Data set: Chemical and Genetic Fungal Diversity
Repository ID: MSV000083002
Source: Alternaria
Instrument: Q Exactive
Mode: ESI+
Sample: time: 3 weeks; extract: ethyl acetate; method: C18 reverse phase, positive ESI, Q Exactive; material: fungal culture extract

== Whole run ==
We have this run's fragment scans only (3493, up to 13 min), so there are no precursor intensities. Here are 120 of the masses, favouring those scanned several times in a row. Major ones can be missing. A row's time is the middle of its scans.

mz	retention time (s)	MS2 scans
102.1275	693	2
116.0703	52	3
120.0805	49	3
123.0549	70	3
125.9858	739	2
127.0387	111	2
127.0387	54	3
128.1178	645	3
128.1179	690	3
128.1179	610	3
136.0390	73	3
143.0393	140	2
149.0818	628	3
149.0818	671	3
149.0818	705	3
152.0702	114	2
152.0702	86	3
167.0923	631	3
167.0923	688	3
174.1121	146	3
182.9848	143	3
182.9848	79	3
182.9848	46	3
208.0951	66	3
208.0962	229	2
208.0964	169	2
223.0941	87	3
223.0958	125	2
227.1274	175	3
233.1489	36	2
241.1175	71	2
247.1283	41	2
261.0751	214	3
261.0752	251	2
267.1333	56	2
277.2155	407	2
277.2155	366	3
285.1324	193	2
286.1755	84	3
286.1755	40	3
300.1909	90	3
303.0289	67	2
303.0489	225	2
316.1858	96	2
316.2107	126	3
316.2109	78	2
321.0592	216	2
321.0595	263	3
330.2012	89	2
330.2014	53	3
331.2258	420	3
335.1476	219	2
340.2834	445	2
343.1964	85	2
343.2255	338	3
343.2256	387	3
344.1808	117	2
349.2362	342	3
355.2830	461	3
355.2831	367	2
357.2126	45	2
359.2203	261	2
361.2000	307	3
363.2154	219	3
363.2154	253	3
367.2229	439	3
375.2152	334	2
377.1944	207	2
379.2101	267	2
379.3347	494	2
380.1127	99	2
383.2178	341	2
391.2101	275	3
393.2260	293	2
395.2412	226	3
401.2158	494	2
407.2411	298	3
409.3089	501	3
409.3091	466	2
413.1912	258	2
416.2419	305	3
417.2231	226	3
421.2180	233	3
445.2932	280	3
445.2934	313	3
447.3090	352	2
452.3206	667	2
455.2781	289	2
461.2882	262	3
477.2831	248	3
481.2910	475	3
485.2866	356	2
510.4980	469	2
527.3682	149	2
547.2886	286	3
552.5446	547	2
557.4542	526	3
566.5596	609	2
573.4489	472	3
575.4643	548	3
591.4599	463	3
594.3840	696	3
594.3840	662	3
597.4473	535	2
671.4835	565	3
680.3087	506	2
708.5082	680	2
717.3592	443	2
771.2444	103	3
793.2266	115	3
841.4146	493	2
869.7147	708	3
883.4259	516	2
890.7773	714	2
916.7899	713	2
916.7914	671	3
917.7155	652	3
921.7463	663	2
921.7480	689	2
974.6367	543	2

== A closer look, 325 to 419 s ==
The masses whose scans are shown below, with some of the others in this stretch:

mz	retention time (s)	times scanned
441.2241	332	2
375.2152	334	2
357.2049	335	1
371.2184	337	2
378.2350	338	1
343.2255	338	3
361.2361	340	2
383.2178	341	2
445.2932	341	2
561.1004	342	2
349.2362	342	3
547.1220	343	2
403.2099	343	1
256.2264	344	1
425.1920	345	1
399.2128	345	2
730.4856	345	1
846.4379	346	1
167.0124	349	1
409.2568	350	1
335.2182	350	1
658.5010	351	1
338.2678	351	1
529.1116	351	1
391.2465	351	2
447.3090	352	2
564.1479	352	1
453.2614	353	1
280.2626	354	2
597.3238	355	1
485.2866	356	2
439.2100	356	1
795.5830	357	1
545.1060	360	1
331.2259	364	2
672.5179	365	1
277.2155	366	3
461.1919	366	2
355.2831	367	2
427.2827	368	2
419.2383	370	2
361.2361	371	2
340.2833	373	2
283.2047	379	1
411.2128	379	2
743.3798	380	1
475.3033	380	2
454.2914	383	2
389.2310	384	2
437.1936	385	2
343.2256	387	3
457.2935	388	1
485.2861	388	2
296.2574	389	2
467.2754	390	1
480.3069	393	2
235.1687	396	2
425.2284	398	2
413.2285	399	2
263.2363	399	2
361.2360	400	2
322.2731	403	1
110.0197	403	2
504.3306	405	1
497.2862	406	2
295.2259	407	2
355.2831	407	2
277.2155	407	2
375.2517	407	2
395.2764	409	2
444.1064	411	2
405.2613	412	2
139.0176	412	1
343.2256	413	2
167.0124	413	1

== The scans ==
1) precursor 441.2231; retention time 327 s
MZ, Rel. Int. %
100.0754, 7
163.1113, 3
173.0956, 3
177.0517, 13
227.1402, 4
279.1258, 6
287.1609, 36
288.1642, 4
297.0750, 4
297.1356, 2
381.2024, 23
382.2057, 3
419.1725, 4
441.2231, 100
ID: Likely formula C24H34O6 ([M+Na]+, ion C24H34NaO6+). Confidence 0.99.
Assigned peaks:
163.1113 C11H15O+
173.0956 C12H13O+
177.0517 C8H10NaO3+
227.1402 C14H20NaO+
287.1609 C16H24NaO3+
381.2024 C22H30NaO4+ (loss of C2H4O2)
441.2231 precursor

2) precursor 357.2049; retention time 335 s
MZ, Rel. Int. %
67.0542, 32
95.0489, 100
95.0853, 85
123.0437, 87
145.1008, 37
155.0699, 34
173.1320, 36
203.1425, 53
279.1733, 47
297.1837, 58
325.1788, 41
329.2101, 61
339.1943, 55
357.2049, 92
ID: Composition C22H29O4+; not identified further. Confidence 1.00.
Assigned peaks:
67.0542 C5H7+
95.0489 C6H7O+
95.0853 C7H11+
123.0437 C7H7O2+
145.1008 C11H13+
155.0699 C8H11O3+
173.1320 C13H17+
203.1425 C14H19O+
279.1733 C20H23O+ (loss of C2H6O3)
297.1837 C20H25O2+ (loss of C2H4O2)
325.1788 C21H25O3+ (loss of CH4O)
329.2101 C21H29O3+ (loss of CO)
339.1943 C22H27O3+ (loss of H2O)
357.2049 precursor

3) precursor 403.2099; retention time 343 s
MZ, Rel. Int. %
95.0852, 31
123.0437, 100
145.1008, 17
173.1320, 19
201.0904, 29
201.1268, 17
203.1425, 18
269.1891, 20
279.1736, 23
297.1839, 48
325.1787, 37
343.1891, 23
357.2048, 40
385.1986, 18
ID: Composition C23H31O6+; not identified further. Confidence 1.00.
Assigned peaks:
95.0852 C7H11+
123.0437 C7H7O2+
145.1008 C11H13+
173.1320 C13H17+
201.0904 C13H13O2+
201.1268 C14H17O+
203.1425 C14H19O+
269.1891 C19H25O+
279.1736 C20H23O+
297.1839 C20H25O2+
325.1787 C21H25O3+ (loss of C2H6O3)
343.1891 C21H27O4+ (loss of C2H4O2)
357.2048 C22H29O4+ (loss of CH2O2)
385.1986 C23H29O5+ (loss of H2O)

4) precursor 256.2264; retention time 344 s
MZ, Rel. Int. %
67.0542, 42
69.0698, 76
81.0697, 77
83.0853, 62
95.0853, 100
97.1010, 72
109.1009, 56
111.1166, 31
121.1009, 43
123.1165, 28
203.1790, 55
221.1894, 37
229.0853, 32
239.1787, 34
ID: Composition C15H30NO2+; not identified further. Confidence 1.00.
Assigned peaks:
67.0542 C5H7+
69.0698 C5H9+
81.0697 C6H9+
83.0853 C6H11+
95.0853 C7H11+
97.1010 C7H13+
109.1009 C8H13+
111.1166 C8H15+
121.1009 C9H13+
123.1165 C9H15+
203.1790 C15H23+ (loss of 2 H2O + NH3)
221.1894 C15H25O+ (loss of H2O + NH3)

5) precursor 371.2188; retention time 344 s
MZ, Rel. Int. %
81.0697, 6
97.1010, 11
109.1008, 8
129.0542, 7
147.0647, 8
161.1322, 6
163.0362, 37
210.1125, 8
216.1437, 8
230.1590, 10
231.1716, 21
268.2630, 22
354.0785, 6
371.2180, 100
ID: Best ion formula, uncertain: C21H32NaO4+. Confidence 0.61.
Assigned peaks:
81.0697 C6H9+
97.1010 C7H13+
109.1008 C8H13+
129.0542 C6H9O3+
147.0647 C6H11O4+
161.1322 C12H17+
163.0362 C7H8NaO3+
231.1716 C14H24NaO+
371.2180 precursor

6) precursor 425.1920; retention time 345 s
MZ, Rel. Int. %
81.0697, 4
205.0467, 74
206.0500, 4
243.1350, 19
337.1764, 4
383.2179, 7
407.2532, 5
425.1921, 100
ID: Likely formula C23H30O6 ([M+Na]+, ion C23H30NaO6+). Confidence 0.98.
Assigned peaks:
81.0697 C6H9+
205.0467 C9H10NaO4+
243.1350 C14H20NaO2+
337.1764 C20H26NaO3+ (loss of C3H4O3)
425.1921 precursor

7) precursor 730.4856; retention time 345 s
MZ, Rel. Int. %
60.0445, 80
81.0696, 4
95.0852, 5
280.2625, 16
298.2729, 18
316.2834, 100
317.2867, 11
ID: Candidate ion formulas, none certain: C42H68NO9+, score 0.60. Top candidate: [M+H]+ of C42H67NO9. Assuming C42H68NO9+: peaks explained: 316.2834 C18H38NO3+, 298.2729 C18H36NO2+, 280.2625 C18H34NO+, 95.0852 C7H11+, 81.0696 C6H9+, 60.0445 C2H6NO+.

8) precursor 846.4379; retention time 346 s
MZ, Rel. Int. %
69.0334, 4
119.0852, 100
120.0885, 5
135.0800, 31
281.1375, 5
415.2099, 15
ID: [2M+NH4]+ of C24H30O6; a weak lead is Dimethyldibenzylidene sorbitol, Cc1ccc(C2OC3COC(c4ccc(C)c(C)c4)OC3C(C(O)CO)O2)cc1C or something close to it. Another ion of the same compound would help confirm this. Confidence 0.55.
Assigned peaks:
69.0334 C4H5O+
119.0852 C9H11+
135.0800 C9H11O+
281.1375 C15H21O5+
415.2099 C24H31O6+

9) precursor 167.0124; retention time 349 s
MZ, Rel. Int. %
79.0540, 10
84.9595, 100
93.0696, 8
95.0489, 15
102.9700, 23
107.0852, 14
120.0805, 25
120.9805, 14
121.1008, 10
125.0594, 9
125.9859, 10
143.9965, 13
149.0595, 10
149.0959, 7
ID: Reads as calcium adduct ion (CaC5H7N2O2+). This scan alone may not settle the call. Confidence 0.87.

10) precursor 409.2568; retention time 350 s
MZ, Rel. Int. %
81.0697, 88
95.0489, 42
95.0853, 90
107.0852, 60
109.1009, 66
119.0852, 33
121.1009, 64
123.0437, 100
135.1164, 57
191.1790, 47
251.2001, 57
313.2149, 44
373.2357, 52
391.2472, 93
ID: Composition C23H37O6+; not identified further. Confidence 0.94.
Assigned peaks:
81.0697 C6H9+
95.0489 C6H7O+
95.0853 C7H11+
107.0852 C8H11+
109.1009 C8H13+
119.0852 C9H11+
121.1009 C9H13+
123.0437 C7H7O2+
135.1164 C10H15+
191.1790 C14H23+
251.2001 C16H27O2+
313.2149 C21H29O2+
373.2357 C23H33O4+ (loss of 2 H2O)
391.2472 C23H35O5+ (loss of H2O)

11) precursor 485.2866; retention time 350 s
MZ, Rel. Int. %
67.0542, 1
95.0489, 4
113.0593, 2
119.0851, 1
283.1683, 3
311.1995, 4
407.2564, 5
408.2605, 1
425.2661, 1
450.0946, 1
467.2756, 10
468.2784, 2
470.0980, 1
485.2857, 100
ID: Composition C29H41O6+; not identified further. This scan alone may not settle the call. Confidence 0.91.
Assigned peaks:
67.0542 C5H7+
95.0489 C6H7O+
113.0593 C6H9O2+
119.0851 C9H11+
283.1683 C19H23O2+
311.1995 C21H27O2+
407.2564 C27H35O3+ (loss of C2H6O3)
425.2661 C27H37O4+ (loss of C2H4O2)
485.2857 precursor

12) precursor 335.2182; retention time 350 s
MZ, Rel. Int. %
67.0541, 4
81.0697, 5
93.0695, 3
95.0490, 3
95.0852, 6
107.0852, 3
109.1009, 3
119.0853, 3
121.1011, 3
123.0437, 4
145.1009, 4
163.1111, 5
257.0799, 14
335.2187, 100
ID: Likely formula C18H32O4 ([M+Na]+, ion C18H32NaO4+). This scan alone may not settle the call. Confidence 0.87.
Assigned peaks:
67.0541 C5H7+
81.0697 C6H9+
93.0695 C7H9+
95.0490 C6H7O+
95.0852 C7H11+
107.0852 C8H11+
109.1009 C8H13+
119.0853 C9H11+
121.1011 C9H13+
123.0437 C7H7O2+
145.1009 C11H13+
163.1111 C11H15O+
335.2187 precursor

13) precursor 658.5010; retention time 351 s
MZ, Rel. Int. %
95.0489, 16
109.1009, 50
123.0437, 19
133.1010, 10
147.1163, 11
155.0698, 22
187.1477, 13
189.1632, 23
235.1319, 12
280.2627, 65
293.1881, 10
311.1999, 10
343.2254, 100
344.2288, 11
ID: By mass alone: 155.0698 C8H11O3+, 147.1163 C11H15+, 133.1010 C10H13+, 123.0437 C7H7O2+, 109.1009 C8H13+, 95.0489 C6H7O+.

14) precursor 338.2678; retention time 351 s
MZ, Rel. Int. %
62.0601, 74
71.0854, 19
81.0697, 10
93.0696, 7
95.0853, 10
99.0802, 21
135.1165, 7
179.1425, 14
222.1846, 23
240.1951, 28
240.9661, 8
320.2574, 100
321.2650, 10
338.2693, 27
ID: Probably NAE 18:3;O, C20H35NO3, as [M+H]+. Confidence 0.82.
Assigned peaks:
62.0601 C2H8NO+
71.0854 C5H11+
81.0697 C6H9+
93.0696 C7H9+
95.0853 C7H11+
99.0802 C6H11O+
135.1165 C10H15+
179.1425 C12H19O+
222.1846 C14H24NO+
240.1951 C14H26NO2+ (loss of C6H10O)
320.2574 C20H34NO2+ (loss of H2O)
321.2650 C20H35NO2+•
338.2693 precursor

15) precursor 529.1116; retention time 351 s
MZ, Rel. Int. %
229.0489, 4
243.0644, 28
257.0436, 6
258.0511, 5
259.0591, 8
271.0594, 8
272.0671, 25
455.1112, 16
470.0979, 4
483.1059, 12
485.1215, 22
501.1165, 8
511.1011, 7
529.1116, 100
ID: Composition C29H21O10+; not identified further. Confidence 1.00.
Assigned peaks:
229.0489 C13H9O4+
243.0644 C14H11O4+
257.0436 C14H9O5+
258.0511 C14H10O5+•
259.0591 C14H11O5+
271.0594 C15H11O5+
272.0671 C15H12O5+•
455.1112 C27H19O7+ (loss of C2H2O3)
470.0979 C27H18O8+•
483.1059 C28H19O8+ (loss of CH2O2)
485.1215 C28H21O8+ (loss of CO2)
501.1165 C28H21O9+ (loss of CO)
511.1011 C29H19O9+ (loss of H2O)
529.1116 precursor

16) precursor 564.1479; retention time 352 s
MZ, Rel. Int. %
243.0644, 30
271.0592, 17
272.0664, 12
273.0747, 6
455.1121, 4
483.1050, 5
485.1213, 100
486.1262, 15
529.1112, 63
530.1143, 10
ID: Likely formula C29H22O11 ([M+NH4]+, ion C29H26NO11+). Confidence 0.97.
Assigned peaks:
243.0644 C14H11O4+
271.0592 C15H11O5+
272.0664 C15H12O5+•
273.0747 C15H13O5+
455.1121 C27H19O7+
483.1050 C28H19O8+
485.1213 C28H21O8+ (loss of CH5NO3)
529.1112 C29H21O10+ (loss of H2O + NH3)

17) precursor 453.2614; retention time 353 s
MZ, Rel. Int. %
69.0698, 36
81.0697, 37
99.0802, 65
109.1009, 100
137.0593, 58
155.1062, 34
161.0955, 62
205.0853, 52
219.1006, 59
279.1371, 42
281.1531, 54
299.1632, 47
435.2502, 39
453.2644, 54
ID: Composition C28H37O5+; not identified further. Confidence 0.98.
Assigned peaks:
69.0698 C5H9+
81.0697 C6H9+
99.0802 C6H11O+
109.1009 C8H13+
137.0593 C8H9O2+
155.1062 C9H15O2+
161.0955 C11H13O+
205.0853 C12H13O3+
219.1006 C13H15O3+
279.1371 C19H19O2+
281.1531 C19H21O2+
299.1632 C19H23O3+
453.2644 precursor

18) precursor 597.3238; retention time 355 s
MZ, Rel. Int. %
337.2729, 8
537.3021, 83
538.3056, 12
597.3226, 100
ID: Likely formula C29H50O11 ([M+Na]+, ion C29H50NaO11+). Confidence 0.99.
Assigned peaks:
337.2729 C21H37O3+
537.3021 C27H46NaO9+ (loss of C2H4O2)
597.3226 precursor

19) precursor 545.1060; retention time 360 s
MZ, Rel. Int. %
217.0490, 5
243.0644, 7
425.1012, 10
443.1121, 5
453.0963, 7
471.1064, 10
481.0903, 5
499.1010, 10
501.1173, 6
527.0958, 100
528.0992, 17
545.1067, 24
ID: Composition C29H21O11+; not identified further. Confidence 1.00.
Assigned peaks:
217.0490 C12H9O4+
243.0644 C14H11O4+
425.1012 C26H17O6+
443.1121 C26H19O7+
453.0963 C27H17O7+ (loss of C2H4O4)
471.1064 C27H19O8+ (loss of C2H2O3)
481.0903 C28H17O8+ (loss of CH2O2 + H2O)
499.1010 C28H19O9+ (loss of CH2O2)
501.1173 C28H21O9+ (loss of CO2)
527.0958 C29H19O10+ (loss of H2O)
545.1067 precursor

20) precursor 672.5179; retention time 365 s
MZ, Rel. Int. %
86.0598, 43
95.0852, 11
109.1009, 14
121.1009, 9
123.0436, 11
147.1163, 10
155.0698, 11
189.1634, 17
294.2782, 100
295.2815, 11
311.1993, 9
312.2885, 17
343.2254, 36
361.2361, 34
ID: Precursor ion composition C41H70NO6+; no structure assigned.
Assigned peaks:
95.0852 C7H11+
109.1009 C8H13+
121.1009 C9H13+
123.0436 C7H7O2+
147.1163 C11H15+
155.0698 C8H11O3+
189.1634 C14H21+
294.2782 C19H36NO+
311.1993 C21H27O2+
312.2885 C19H38NO2+
343.2254 C22H31O3+
361.2361 C22H33O4+

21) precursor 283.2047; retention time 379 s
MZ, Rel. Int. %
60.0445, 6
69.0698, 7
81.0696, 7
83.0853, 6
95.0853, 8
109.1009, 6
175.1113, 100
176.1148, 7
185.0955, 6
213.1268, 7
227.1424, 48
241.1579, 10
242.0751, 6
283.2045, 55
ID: Composition C20H27O+; not identified further. Confidence 1.00.
Assigned peaks:
69.0698 C5H9+
81.0696 C6H9+
83.0853 C6H11+
95.0853 C7H11+
109.1009 C8H13+
175.1113 C12H15O+
185.0955 C13H13O+ (loss of C7H14)
213.1268 C15H17O+ (loss of C5H10)
227.1424 C16H19O+ (loss of C4H8)
241.1579 C17H21O+ (loss of C3H6)
283.2045 precursor

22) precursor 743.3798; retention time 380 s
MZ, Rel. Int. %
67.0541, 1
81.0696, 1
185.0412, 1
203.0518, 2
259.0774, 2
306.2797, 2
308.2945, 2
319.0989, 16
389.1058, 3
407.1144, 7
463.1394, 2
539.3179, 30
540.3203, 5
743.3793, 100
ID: Likely formula C35H60O15 ([M+Na]+, ion C35H60NaO15+). Confidence 0.96.
Candidates for C35H60O15 [M+Na]+, with the chance of each:
COC(=O)CCCCCCCC=CCCCCCCC(C)OC1OC(COC(C)=O)C(O)C(O)C1OC1OC(COC(C)=O)C(O)C(O)C1O 12%
CCCCCC=CCC=CCCCCCCCC(=O)OCC(O)COC1OC(COC2OC(COC(C)=O)C(O)C(O)C2O)C(O)C(O)C1O (in silico) 6%
something else 82%
Assigned peaks:
67.0541 C5H7+
81.0696 C6H9+
185.0412 C6H10NaO5+
203.0518 C6H12NaO6+
259.0774 C9H16NaO7+
319.0989 C11H20NaO9+
389.1058 C16H21O11+
407.1144 C14H24NaO12+
463.1394 C17H28NaO13+
539.3179 C27H48NaO9+
743.3793 precursor

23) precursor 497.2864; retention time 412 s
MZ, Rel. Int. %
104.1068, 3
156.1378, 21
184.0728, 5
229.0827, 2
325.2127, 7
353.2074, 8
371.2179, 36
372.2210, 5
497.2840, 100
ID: Likely formula C28H42O6 ([M+Na]+, ion C28H42NaO6+). Confidence 0.81.
Assigned peaks:
229.0827 C12H14NaO3+
325.2127 C20H30NaO2+
353.2074 C21H30NaO3+
371.2179 C21H32NaO4+
497.2840 precursor

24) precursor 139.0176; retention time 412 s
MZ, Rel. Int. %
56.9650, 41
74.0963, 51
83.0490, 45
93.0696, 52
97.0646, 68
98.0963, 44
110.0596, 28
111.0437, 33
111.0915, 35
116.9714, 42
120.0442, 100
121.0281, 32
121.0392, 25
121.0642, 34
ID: Reads as calcium adduct ion (CaC4H7N2O+). This scan alone may not settle the call. Confidence 0.77.

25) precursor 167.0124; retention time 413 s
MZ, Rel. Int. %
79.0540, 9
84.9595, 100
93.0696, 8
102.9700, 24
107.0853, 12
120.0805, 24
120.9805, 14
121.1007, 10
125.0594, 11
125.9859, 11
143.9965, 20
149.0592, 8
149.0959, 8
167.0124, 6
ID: Reads as calcium adduct ion (CaC5H7N2O2+). Confidence 0.86.

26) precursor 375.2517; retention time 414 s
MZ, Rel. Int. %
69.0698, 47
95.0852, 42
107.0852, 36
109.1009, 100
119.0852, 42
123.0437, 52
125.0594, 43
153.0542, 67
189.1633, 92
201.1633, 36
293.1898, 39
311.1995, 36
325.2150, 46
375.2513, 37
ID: Likely formula C23H34O4 ([M+H]+, ion C23H35O4+). Confidence 0.80. Likely class: Prenol lipids.
Assigned peaks:
69.0698 C5H9+
95.0852 C7H11+
107.0852 C8H11+
109.1009 C8H13+
119.0852 C9H11+
123.0437 C7H7O2+
125.0594 C7H9O2+
153.0542 C8H9O3+
189.1633 C14H21+
201.1633 C15H21+
293.1898 C21H25O+
311.1995 C21H27O2+
325.2150 C22H29O2+
375.2513 precursor

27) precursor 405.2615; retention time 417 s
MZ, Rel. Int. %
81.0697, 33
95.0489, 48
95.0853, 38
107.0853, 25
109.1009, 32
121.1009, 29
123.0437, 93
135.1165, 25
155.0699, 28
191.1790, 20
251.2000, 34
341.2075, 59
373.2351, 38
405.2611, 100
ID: Best ion formula, uncertain: C24H37O5+. Confidence 0.56.
Assigned peaks:
81.0697 C6H9+
95.0489 C6H7O+
95.0853 C7H11+
107.0853 C8H11+
109.1009 C8H13+
121.1009 C9H13+
123.0437 C7H7O2+
135.1165 C10H15+
155.0699 C8H11O3+
191.1790 C14H23+
251.2000 C16H27O2+
373.2351 C23H33O4+ (loss of CH4O)
405.2611 precursor

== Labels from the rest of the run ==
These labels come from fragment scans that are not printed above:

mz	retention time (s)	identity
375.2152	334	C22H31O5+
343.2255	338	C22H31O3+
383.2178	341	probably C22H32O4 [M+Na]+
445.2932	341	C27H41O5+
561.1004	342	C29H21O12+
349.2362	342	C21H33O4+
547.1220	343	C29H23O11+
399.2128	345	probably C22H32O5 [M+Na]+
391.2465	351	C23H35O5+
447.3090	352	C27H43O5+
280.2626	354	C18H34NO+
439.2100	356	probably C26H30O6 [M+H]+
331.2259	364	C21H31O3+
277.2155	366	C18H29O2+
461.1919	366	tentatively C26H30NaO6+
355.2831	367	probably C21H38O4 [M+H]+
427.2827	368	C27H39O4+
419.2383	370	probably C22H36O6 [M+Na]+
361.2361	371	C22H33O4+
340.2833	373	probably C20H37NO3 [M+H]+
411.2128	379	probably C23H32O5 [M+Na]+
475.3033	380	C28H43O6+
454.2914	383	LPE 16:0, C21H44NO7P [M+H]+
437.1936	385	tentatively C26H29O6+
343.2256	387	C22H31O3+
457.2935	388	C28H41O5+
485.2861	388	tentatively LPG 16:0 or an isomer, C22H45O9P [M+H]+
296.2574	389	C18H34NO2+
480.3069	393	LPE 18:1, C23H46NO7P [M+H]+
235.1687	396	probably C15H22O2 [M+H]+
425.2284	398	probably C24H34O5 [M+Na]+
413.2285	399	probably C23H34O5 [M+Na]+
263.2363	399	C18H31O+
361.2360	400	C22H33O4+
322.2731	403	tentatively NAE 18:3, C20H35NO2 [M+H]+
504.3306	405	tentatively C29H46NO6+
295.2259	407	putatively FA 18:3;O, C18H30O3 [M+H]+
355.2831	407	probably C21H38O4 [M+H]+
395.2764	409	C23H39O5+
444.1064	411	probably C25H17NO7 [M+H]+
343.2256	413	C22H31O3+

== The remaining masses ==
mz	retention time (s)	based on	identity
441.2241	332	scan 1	probably C24H34O6 [M+Na]+
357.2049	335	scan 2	C22H29O4+
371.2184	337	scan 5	tentatively C21H32NaO4+
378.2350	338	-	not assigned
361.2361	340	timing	probably [M+H]+ of the molecule that gives 383.2178 (C22H32O4)
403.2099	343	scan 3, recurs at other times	C23H31O6+ (perhaps background, or a peak's tail)
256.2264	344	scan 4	C15H30NO2+
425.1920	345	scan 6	probably C23H30O6 [M+Na]+
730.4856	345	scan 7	not assigned
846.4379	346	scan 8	tentatively Dimethyldibenzylidene sorbitol or an isomer, C24H30O6 [2M+NH4]+
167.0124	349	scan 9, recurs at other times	probably a calcium adduct ion (perhaps background, or a peak's tail)
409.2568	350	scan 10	C23H37O6+
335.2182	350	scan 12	probably C18H32O4 [M+Na]+
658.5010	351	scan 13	not assigned
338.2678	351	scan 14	likely NAE 18:3;O, C20H35NO3 [M+H]+
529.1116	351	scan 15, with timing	probably [M+H-H2O]+ of the molecule that gives 564.1479 (C29H22O11)
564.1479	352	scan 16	probably C29H22O11 [M+NH4]+
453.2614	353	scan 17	C28H37O5+
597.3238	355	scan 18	probably C29H50O11 [M+Na]+
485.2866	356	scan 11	probably C29H41O6+
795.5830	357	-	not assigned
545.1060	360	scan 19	C29H21O11+
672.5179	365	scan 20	C41H70NO6+
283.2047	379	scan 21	C20H27O+
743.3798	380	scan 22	probably C35H60O15 [M+Na]+
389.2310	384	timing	probably [M+H]+ of the molecule that gives 411.2128 (C23H32O5)
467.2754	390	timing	probably [M+H-H2O]+ of the molecule that gives 485.2861 (tentatively LPG 16:0 or an isomer)
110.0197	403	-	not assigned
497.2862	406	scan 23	probably C28H42O6 [M+Na]+
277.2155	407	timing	probably [M+H-H2O]+ of the molecule that gives 295.2259 (putatively FA 18:3;O)
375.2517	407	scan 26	probably C23H34O4 [M+H]+
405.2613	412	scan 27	tentatively C24H37O5+
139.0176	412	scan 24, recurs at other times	probably a calcium adduct ion (perhaps background, or a peak's tail)
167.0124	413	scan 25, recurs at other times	probably a calcium adduct ion (perhaps background, or a peak's tail)

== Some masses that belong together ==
- At 341 s, 2 masses probably come from one molecule, C22H32O4: 383.2178 [M+Na]+ and 361.2361 [M+H]+.
- At 352 s, 2 masses probably come from one molecule, C29H22O11: 564.1479 [M+NH4]+ and 529.1116 [M+H-H2O]+.
- At 379 s, 2 masses probably come from one molecule, C23H32O5: 411.2128 [M+Na]+ and 389.2310 [M+H]+.
- At 388 s, 2 masses probably come from one molecule, tentatively LPG 16:0 or an isomer (C22H45O9P): 485.2861 [M+H]+ and 467.2754 [M+H-H2O]+.
- At 407 s, 2 masses probably come from one molecule, putatively FA 18:3;O (C18H30O3): 295.2259 [M+H]+ and 277.2155 [M+H-H2O]+.